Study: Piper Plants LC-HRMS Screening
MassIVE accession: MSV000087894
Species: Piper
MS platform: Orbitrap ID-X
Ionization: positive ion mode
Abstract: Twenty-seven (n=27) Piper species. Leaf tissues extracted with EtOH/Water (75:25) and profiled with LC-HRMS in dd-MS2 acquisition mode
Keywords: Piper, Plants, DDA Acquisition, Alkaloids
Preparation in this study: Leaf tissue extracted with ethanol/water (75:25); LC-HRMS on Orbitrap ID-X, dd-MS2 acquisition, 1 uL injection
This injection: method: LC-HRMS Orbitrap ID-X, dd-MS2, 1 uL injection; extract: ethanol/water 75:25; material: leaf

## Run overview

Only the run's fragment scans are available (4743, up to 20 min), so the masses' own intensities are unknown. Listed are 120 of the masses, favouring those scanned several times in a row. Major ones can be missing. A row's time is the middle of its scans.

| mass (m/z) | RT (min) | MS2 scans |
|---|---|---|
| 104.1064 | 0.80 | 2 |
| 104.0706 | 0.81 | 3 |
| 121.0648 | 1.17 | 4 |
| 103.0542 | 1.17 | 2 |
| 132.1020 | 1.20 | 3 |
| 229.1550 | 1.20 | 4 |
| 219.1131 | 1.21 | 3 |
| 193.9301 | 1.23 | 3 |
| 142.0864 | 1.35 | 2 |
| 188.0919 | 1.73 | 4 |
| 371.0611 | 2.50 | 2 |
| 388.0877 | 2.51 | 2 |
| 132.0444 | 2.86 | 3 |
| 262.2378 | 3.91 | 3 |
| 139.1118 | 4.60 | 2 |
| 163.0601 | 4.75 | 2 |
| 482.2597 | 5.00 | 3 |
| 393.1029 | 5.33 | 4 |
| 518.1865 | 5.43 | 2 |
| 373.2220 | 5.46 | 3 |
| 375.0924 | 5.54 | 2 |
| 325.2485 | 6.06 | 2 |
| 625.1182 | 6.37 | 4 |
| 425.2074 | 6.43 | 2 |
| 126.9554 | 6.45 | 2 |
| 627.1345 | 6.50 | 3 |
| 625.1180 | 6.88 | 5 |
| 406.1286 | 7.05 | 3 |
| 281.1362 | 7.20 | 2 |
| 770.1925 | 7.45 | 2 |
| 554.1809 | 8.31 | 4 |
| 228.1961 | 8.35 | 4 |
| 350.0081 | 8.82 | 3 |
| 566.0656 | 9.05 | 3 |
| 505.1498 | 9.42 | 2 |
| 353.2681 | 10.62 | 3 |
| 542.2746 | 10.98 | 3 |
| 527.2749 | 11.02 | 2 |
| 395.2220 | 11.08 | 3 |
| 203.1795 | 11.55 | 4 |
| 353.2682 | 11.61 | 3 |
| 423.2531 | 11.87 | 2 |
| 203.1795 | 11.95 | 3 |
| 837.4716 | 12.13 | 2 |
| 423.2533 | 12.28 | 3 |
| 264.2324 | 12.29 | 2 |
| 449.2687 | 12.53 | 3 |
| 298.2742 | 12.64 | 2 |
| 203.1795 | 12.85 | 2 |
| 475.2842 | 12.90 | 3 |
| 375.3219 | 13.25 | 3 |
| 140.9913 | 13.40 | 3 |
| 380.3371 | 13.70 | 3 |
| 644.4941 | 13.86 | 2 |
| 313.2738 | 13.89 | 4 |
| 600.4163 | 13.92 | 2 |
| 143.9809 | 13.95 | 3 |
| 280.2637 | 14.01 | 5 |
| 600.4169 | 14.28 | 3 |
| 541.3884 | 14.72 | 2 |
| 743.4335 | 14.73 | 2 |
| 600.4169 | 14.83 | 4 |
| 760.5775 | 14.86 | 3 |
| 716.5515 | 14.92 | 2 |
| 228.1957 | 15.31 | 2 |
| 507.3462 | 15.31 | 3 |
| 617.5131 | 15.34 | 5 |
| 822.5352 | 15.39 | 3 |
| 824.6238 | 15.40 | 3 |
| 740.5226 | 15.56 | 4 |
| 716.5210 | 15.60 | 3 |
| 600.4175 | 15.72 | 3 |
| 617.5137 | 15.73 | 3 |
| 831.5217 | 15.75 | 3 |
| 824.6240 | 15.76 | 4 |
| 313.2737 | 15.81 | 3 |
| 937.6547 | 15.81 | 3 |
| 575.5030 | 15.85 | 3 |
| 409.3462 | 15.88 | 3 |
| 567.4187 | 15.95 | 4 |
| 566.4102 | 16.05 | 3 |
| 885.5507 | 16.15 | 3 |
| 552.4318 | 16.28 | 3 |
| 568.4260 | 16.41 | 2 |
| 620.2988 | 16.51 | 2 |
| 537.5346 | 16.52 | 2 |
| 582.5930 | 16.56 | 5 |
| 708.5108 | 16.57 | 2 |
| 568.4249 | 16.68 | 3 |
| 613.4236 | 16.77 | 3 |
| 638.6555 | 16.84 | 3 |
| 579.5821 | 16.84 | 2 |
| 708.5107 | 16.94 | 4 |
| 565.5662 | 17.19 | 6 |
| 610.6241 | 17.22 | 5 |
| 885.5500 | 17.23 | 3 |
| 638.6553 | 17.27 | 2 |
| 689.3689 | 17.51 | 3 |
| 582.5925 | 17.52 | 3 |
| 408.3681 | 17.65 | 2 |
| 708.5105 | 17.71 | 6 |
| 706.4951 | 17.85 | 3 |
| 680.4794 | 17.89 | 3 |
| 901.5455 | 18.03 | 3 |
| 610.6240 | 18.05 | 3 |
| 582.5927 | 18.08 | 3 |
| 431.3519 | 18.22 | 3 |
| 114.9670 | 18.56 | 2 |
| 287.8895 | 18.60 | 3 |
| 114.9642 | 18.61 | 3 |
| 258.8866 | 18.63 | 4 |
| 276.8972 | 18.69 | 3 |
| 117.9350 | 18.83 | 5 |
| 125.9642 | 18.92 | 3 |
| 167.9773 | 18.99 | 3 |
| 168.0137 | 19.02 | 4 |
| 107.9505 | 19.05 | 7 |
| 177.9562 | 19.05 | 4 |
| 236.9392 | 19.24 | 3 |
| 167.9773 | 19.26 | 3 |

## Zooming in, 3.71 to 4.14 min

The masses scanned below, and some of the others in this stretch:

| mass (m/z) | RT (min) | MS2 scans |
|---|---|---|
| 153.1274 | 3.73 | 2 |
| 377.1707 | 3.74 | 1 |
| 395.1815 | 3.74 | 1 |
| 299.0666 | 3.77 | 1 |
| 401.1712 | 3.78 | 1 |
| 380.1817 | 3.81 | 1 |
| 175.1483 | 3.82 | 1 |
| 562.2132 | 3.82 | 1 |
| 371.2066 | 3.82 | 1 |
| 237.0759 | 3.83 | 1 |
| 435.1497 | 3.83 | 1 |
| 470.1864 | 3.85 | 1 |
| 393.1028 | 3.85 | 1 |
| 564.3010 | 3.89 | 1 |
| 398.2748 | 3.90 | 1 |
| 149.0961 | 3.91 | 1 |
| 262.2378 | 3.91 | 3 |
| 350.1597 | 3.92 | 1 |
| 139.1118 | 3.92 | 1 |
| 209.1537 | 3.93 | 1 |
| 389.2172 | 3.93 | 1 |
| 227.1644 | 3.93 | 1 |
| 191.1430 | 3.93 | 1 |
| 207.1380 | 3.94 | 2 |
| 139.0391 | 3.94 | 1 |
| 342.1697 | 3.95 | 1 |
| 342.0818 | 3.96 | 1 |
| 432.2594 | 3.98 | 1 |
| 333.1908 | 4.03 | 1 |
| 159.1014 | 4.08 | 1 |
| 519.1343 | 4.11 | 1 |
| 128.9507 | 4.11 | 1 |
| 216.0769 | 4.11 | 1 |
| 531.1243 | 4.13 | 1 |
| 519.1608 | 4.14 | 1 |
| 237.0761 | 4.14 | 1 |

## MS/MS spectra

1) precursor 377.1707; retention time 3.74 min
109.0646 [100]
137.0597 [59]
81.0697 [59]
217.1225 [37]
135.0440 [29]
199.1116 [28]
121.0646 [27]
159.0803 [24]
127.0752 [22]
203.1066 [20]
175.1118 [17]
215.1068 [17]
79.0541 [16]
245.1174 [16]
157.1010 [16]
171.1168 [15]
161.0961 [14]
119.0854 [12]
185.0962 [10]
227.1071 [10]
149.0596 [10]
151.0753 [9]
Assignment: Best ion formula, uncertain: C19H25N2O6+.
Peaks:
245.1174: C15H17O3+
227.1071: C15H15O2+
217.1225: C14H17O2+
215.1068: C14H15O2+
203.1066: C13H15O2+
199.1116: C14H15O+
185.0962: C13H13O+
175.1118: C12H15O+
171.1168: C13H15+
161.0961: C11H13O+
159.0803: C11H11O+
157.1010: C12H13+
151.0753: C9H11O2+
149.0596: C9H9O2+
137.0597: C8H9O2+
135.0440: C8H7O2+
127.0752: C7H11O2+
121.0646: C8H9O+
119.0854: C9H11+
109.0646: C7H9O+
81.0697: C6H9+
79.0541: C6H7+

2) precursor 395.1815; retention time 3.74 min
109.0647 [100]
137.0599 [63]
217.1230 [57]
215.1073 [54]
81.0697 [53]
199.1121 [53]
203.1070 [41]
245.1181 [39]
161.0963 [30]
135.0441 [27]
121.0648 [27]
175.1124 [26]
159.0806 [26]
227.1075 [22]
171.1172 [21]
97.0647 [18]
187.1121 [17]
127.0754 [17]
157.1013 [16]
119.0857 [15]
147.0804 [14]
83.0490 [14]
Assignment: Best ion formula, uncertain: C19H27N2O7+. This ion alone may not settle the call.
Peaks:
215.1073: C14H15O2+
203.1070: C13H15O2+
199.1121: C14H15O+
187.1121: C13H15O+
175.1124: C12H15O+
171.1172: C13H15+
161.0963: C11H13O+
159.0806: C11H11O+
157.1013: C12H13+
147.0804: C10H11O+
137.0599: C8H9O2+
135.0441: C8H7O2+
127.0754: C7H11O2+
121.0648: C8H9O+
119.0857: C9H11+
109.0647: C7H9O+
97.0647: C6H9O+
83.0490: C5H7O+
81.0697: C6H9+

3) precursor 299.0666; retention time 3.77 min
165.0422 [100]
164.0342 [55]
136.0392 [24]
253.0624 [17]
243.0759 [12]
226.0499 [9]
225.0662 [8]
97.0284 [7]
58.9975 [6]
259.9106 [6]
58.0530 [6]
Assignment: Ion C15H11N2O5+, likely [M+H]+ of C15H10N2O5; structure open.
Peaks:
243.0759: C13H11N2O3+ (C2O2 lost)
226.0499: C13H8NO3+ (C2H3NO2 lost)
225.0662: C13H9N2O2+ (C2H2O3 lost)
165.0422: C8H7NO3+•
164.0342: C8H6NO3+
136.0392: C7H6NO2+
97.0284: C5H5O2+

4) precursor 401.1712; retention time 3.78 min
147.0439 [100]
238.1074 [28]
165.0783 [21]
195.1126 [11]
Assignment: Best ion formula, uncertain: C21H25N2O6+.
Peaks:
238.1074: C12H16NO4+
195.1126: C10H15N2O2+
165.0783: C9H11NO2+•
147.0439: C9H7O2+

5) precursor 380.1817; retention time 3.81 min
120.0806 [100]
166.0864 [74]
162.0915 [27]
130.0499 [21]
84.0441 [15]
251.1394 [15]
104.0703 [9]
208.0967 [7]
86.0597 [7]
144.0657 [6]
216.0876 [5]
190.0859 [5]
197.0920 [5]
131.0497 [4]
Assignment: Ion C18H26N3O6+, likely [M+H]+ of C18H25N3O6; structure open.
Peaks:
251.1394: C13H19N2O3+
208.0967: C11H14NO3+
197.0920: C9H13N2O3+
190.0859: C11H12NO2+
166.0864: C9H12NO2+
162.0915: C10H12NO+
144.0657: C6H10NO3+
131.0497: C9H7O+
130.0499: C5H8NO3+
120.0806: C8H10N+
104.0703: C4H10NO2+
86.0597: C4H8NO+
84.0441: C4H6NO+

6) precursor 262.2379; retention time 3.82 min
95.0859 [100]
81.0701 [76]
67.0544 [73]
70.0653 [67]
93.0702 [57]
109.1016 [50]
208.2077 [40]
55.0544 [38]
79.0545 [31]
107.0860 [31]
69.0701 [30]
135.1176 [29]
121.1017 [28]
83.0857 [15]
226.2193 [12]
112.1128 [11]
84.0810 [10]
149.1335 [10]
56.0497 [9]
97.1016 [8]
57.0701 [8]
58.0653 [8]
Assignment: Ion C14H32NO3+, likely [M+H]+ of C14H31NO3; structure open.
Peaks:
135.1176: C10H15+
121.1017: C9H13+
112.1128: C7H14N+
109.1016: C8H13+
107.0860: C8H11+
97.1016: C7H13+
95.0859: C7H11+
93.0702: C7H9+
84.0810: C5H10N+
83.0857: C6H11+
81.0701: C6H9+
79.0545: C6H7+
70.0653: C4H8N+
69.0701: C5H9+
67.0544: C5H7+
58.0653: C3H8N+
57.0701: C4H9+
56.0497: C3H6N+
55.0544: C4H7+

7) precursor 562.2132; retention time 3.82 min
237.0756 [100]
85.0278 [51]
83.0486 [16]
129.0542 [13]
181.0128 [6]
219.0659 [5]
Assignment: Best ion formula, uncertain: C24H36NO14+.
Peaks:
237.0756: C12H13O5+
181.0128: C8H5O5+
129.0542: C6H9O3+
85.0278: C4H5O2+
83.0486: C5H7O+

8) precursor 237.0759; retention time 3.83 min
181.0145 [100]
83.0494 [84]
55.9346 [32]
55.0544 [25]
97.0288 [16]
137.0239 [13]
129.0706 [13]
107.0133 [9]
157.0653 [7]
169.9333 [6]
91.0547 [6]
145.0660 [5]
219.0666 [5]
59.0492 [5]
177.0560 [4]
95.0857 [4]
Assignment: Best ion formula, uncertain: C12H13O5+. This ion alone may not settle the call.
Peaks:
157.0653: C11H9O+ (CH4O4 lost)
137.0239: C7H5O3+
129.0706: C10H9+
97.0288: C5H5O2+
91.0547: C7H7+
83.0494: C5H7O+
59.0492: C3H7O+
55.0544: C4H7+

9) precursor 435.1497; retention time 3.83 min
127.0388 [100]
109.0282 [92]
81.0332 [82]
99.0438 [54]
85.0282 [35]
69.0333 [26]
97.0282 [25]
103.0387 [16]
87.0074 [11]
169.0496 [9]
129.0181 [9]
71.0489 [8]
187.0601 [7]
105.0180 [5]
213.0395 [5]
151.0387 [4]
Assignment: The ion is C18H27O12+.
Peaks:
213.0395: C9H9O6+
187.0601: C8H11O5+
169.0496: C8H9O4+
151.0387: C8H7O3+
129.0181: C5H5O4+
127.0388: C6H7O3+
109.0282: C6H5O2+
105.0180: C3H5O4+
103.0387: C4H7O3+
99.0438: C5H7O2+
97.0282: C5H5O2+
87.0074: C3H3O3+
85.0282: C4H5O2+
81.0332: C5H5O+
71.0489: C4H7O+
69.0333: C4H5O+

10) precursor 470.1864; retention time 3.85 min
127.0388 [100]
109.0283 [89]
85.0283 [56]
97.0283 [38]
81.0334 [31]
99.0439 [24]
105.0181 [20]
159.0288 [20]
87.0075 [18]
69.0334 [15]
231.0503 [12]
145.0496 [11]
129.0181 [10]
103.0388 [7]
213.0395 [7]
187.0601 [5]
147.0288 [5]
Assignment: Ion C18H32NO13+, likely [M+NH4]+ of C18H28O13; structure open.
Peaks:
231.0503: C9H11O7+
213.0395: C9H9O6+
187.0601: C8H11O5+
159.0288: C6H7O5+
147.0288: C5H7O5+
145.0496: C6H9O4+
129.0181: C5H5O4+
127.0388: C6H7O3+
109.0283: C6H5O2+
105.0181: C3H5O4+
103.0388: C4H7O3+
99.0439: C5H7O2+
97.0283: C5H5O2+
87.0075: C3H3O3+
85.0283: C4H5O2+
81.0334: C5H5O+
69.0334: C4H5O+

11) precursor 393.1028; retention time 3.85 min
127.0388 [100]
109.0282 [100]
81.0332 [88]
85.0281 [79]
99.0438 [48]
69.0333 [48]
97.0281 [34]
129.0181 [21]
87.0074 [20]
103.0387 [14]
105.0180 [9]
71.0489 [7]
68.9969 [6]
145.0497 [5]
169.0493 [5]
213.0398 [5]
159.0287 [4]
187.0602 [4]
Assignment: The ion is C15H21O12+.
Peaks:
213.0398: C9H9O6+
187.0602: C8H11O5+
169.0493: C8H9O4+
159.0287: C6H7O5+
145.0497: C6H9O4+
129.0181: C5H5O4+
127.0388: C6H7O3+
109.0282: C6H5O2+
105.0180: C3H5O4+
103.0387: C4H7O3+
99.0438: C5H7O2+
97.0281: C5H5O2+
87.0074: C3H3O3+
85.0281: C4H5O2+
81.0332: C5H5O+
71.0489: C4H7O+
69.0333: C4H5O+
68.9969: C3HO2+

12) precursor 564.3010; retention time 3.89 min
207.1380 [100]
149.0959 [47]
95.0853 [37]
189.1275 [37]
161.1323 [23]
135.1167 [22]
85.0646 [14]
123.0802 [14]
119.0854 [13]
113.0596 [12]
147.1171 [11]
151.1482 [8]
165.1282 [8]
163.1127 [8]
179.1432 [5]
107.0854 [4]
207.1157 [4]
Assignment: Ion C26H46NO12+, likely [M+NH4]+ of C26H42O12; structure open.
Peaks:
207.1380: C13H19O2+
207.1157: C16H15+
189.1275: C13H17O+
179.1432: C12H19O+
161.1323: C12H17+
151.1482: C11H19+
149.0959: C10H13O+
147.1171: C11H15+
135.1167: C10H15+
123.0802: C8H11O+
119.0854: C9H11+
113.0596: C6H9O2+
107.0854: C8H11+
95.0853: C7H11+
85.0646: C5H9O+

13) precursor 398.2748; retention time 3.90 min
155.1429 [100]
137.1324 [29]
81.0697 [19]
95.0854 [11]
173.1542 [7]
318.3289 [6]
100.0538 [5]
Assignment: Tentative formulas, best first: C18H40NO8+, score 0.68. Top candidate: [M+NH4]+ of C18H36O8. Under C18H40NO8+: assigned ions: 173.1542 C10H21O2+, 155.1429 C10H19O+, 137.1324 C10H17+, 95.0854 C7H11+, 81.0697 C6H9+.

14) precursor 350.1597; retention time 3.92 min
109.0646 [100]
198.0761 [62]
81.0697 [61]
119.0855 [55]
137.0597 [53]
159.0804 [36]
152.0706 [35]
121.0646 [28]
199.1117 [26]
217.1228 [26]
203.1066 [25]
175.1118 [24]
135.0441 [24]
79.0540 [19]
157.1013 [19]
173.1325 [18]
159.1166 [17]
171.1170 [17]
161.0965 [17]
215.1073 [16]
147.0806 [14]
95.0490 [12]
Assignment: The ion is C18H24NO6+.
Peaks:
217.1228: C14H17O2+
203.1066: C13H15O2+
199.1117: C14H15O+
198.0761: C9H12NO4+
175.1118: C12H15O+
173.1325: C13H17+
171.1170: C13H15+
161.0965: C11H13O+
159.1166: C12H15+
159.0804: C11H11O+
157.1013: C12H13+
152.0706: C8H10NO2+
147.0806: C10H11O+
137.0597: C8H9O2+
135.0441: C8H7O2+
121.0646: C8H9O+
119.0855: C9H11+
109.0646: C7H9O+
95.0490: C6H7O+
81.0697: C6H9+
79.0540: C6H7+

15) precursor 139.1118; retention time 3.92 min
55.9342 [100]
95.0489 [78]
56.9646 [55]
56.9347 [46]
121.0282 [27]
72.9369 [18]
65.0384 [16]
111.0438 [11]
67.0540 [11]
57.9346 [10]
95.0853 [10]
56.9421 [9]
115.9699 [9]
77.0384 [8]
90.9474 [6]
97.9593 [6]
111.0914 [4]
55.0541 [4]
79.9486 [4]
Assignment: Best ion formula, uncertain: C9H15O+. Much of the strong signal is not assigned to this ion.

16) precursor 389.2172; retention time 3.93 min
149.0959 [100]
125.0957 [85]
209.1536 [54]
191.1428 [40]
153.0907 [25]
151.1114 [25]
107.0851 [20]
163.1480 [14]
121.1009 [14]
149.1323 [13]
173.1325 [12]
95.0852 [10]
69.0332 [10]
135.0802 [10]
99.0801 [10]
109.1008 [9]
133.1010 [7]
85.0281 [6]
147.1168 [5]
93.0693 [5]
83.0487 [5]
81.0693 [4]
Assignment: Ion C19H33O8+, likely [M+H]+ of C19H32O8; structure open.
Peaks:
209.1536: C13H21O2+
191.1428: C13H19O+
173.1325: C13H17+
163.1480: C12H19+
153.0907: C9H13O2+
151.1114: C10H15O+
149.1323: C11H17+
149.0959: C10H13O+
147.1168: C11H15+
135.0802: C9H11O+
133.1010: C10H13+
125.0957: C8H13O+
121.1009: C9H13+
109.1008: C8H13+
107.0851: C8H11+
99.0801: C6H11O+
95.0852: C7H11+
93.0693: C7H9+
85.0281: C4H5O2+
83.0487: C5H7O+
81.0693: C6H9+
69.0332: C4H5O+

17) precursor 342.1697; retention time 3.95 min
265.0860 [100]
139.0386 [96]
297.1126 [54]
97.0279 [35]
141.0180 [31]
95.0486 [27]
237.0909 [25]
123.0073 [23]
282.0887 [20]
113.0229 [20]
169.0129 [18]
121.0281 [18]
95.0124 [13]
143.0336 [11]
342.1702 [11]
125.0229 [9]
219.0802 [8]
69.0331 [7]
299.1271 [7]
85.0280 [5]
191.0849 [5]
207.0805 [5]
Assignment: The ion is C20H24NO4+.
Peaks:
342.1702: precursor
299.1271: C18H19O4+ (C2H5N lost)
297.1126: C18H17O4+ (C2H7N lost)
282.0887: C17H14O4+•
265.0860: C17H13O3+
237.0909: C16H13O2+
207.0805: C15H11O+
191.0849: C15H11+
143.0336: C6H7O4+
141.0180: C6H5O4+
139.0386: C7H7O3+
125.0229: C6H5O3+
121.0281: C7H5O2+
113.0229: C5H5O3+
97.0279: C5H5O2+
95.0486: C6H7O+
95.0124: C5H3O2+
85.0280: C4H5O2+
69.0331: C4H5O+

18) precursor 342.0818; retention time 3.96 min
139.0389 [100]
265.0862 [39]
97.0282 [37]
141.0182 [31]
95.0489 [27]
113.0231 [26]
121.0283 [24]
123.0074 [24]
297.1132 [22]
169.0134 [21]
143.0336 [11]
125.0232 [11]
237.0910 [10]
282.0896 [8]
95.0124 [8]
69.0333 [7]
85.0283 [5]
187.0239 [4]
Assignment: Ion C14H16NO9+, likely [M+NH4]+ of C14H12O9; structure open.
Peaks:
187.0239: C7H7O6+
169.0134: C7H5O5+
143.0336: C6H7O4+
141.0182: C6H5O4+
139.0389: C7H7O3+
125.0232: C6H5O3+
121.0283: C7H5O2+
113.0231: C5H5O3+
97.0282: C5H5O2+
95.0489: C6H7O+
95.0124: C5H3O2+
85.0283: C4H5O2+
69.0333: C4H5O+

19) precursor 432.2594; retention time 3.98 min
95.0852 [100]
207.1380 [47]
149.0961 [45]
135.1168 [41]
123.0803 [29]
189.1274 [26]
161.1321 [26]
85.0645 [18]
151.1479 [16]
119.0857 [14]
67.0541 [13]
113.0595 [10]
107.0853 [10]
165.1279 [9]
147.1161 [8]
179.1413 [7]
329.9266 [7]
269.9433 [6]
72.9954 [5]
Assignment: Ion C21H38NO8+, likely [M+NH4]+ of C21H34O8; structure open.
Peaks:
207.1380: C13H19O2+
189.1274: C13H17O+
165.1279: C11H17O+
161.1321: C12H17+
151.1479: C11H19+
149.0961: C10H13O+
147.1161: C11H15+
135.1168: C10H15+
123.0803: C8H11O+
119.0857: C9H11+
113.0595: C6H9O2+
107.0853: C8H11+
95.0852: C7H11+
85.0645: C5H9O+
67.0541: C5H7+

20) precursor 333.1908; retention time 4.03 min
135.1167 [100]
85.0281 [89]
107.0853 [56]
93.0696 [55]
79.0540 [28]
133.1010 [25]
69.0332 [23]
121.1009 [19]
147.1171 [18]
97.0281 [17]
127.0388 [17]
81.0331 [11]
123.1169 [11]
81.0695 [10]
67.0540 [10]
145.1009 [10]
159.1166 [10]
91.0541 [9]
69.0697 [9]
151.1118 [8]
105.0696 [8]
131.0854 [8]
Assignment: Ion C16H29O7+, likely [M+H]+ of C16H28O7; structure open.
Peaks:
159.1166: C12H15+
151.1118: C10H15O+
147.1171: C11H15+
145.1009: C11H13+
135.1167: C10H15+
133.1010: C10H13+
131.0854: C10H11+
127.0388: C6H7O3+
123.1169: C9H15+
121.1009: C9H13+
107.0853: C8H11+
105.0696: C8H9+
97.0281: C5H5O2+
93.0696: C7H9+
91.0541: C7H7+
85.0281: C4H5O2+
81.0695: C6H9+
81.0331: C5H5O+
79.0540: C6H7+
69.0697: C5H9+
69.0332: C4H5O+
67.0540: C5H7+

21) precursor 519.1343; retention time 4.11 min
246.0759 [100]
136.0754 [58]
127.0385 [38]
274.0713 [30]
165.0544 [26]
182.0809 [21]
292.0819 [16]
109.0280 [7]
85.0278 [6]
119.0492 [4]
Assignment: The ion is C21H27O15+. This scan alone may not settle the call. Much of the strong signal is not assigned to this ion.

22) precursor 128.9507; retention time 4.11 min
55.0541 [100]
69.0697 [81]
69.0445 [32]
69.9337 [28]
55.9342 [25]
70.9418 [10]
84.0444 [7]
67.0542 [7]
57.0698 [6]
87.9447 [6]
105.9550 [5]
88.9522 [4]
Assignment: Best ion formula, uncertain: C2H3Cl2O2+. This spectrum alone may not be enough to confirm it. Much of the strong signal is not assigned to this ion.

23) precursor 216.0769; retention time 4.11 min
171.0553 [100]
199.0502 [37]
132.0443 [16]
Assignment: Ion C11H10N3O2+, likely [M+H]+ of C11H9N3O2; structure open.
Peaks:
199.0502: C11H7N2O2+ (NH3 lost)
171.0553: C10H7N2O+ (CH3NO lost)
132.0443: C8H6NO+ (C3H4N2O lost)

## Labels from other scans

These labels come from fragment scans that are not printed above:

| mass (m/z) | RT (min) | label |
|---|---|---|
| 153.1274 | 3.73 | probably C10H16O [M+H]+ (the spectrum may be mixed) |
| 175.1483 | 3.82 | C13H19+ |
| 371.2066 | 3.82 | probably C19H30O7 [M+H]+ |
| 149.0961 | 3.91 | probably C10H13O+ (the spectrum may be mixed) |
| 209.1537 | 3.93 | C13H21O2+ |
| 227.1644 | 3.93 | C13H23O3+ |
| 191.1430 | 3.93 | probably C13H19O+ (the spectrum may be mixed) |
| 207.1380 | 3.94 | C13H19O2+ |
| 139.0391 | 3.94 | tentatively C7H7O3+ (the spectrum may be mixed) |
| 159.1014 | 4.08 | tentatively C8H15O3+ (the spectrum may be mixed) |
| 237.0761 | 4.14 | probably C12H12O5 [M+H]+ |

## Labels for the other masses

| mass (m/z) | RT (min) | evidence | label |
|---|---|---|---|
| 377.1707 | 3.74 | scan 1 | tentatively C19H25N2O6+ |
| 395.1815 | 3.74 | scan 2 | tentatively C19H27N2O7+ |
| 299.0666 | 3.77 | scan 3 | probably C15H10N2O5 [M+H]+ |
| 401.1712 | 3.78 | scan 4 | tentatively C21H25N2O6+ |
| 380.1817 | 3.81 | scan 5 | probably C18H25N3O6 [M+H]+ |
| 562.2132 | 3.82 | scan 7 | tentatively C24H36NO14+ |
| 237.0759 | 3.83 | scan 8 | tentatively C12H13O5+ |
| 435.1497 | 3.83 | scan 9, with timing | probably [M+H-H2O]+ of the molecule that gives 470.1864 (C18H28O13) |
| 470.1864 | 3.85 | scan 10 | probably C18H28O13 [M+NH4]+ |
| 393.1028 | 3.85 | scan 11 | C15H21O12+ |
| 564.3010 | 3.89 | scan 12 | probably C26H42O12 [M+NH4]+ |
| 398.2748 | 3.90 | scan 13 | no label |
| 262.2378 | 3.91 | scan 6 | probably C14H31NO3 [M+H]+ |
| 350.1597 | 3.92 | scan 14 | C18H24NO6+ |
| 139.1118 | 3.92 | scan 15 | tentatively C9H15O+ (the spectrum may be mixed) |
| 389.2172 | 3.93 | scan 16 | probably C19H32O8 [M+H]+ |
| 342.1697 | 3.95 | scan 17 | C20H24NO4+ |
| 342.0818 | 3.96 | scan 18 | probably C14H12O9 [M+NH4]+ |
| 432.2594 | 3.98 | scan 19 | probably C21H34O8 [M+NH4]+ |
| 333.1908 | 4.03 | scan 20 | probably C16H28O7 [M+H]+ |
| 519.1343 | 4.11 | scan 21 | probably C21H27O15+ (the spectrum may be mixed) |
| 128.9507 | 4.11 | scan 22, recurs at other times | tentatively C2H3Cl2O2+ (the spectrum may be mixed) (perhaps background, or a peak's tail) |
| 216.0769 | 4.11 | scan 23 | probably C11H9N3O2 [M+H]+ |
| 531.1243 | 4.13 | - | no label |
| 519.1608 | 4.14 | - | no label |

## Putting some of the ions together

- At 3.85 min, 2 masses probably come from one molecule, C18H28O13: 470.1864 [M+NH4]+ and 435.1497 [M+H-H2O]+.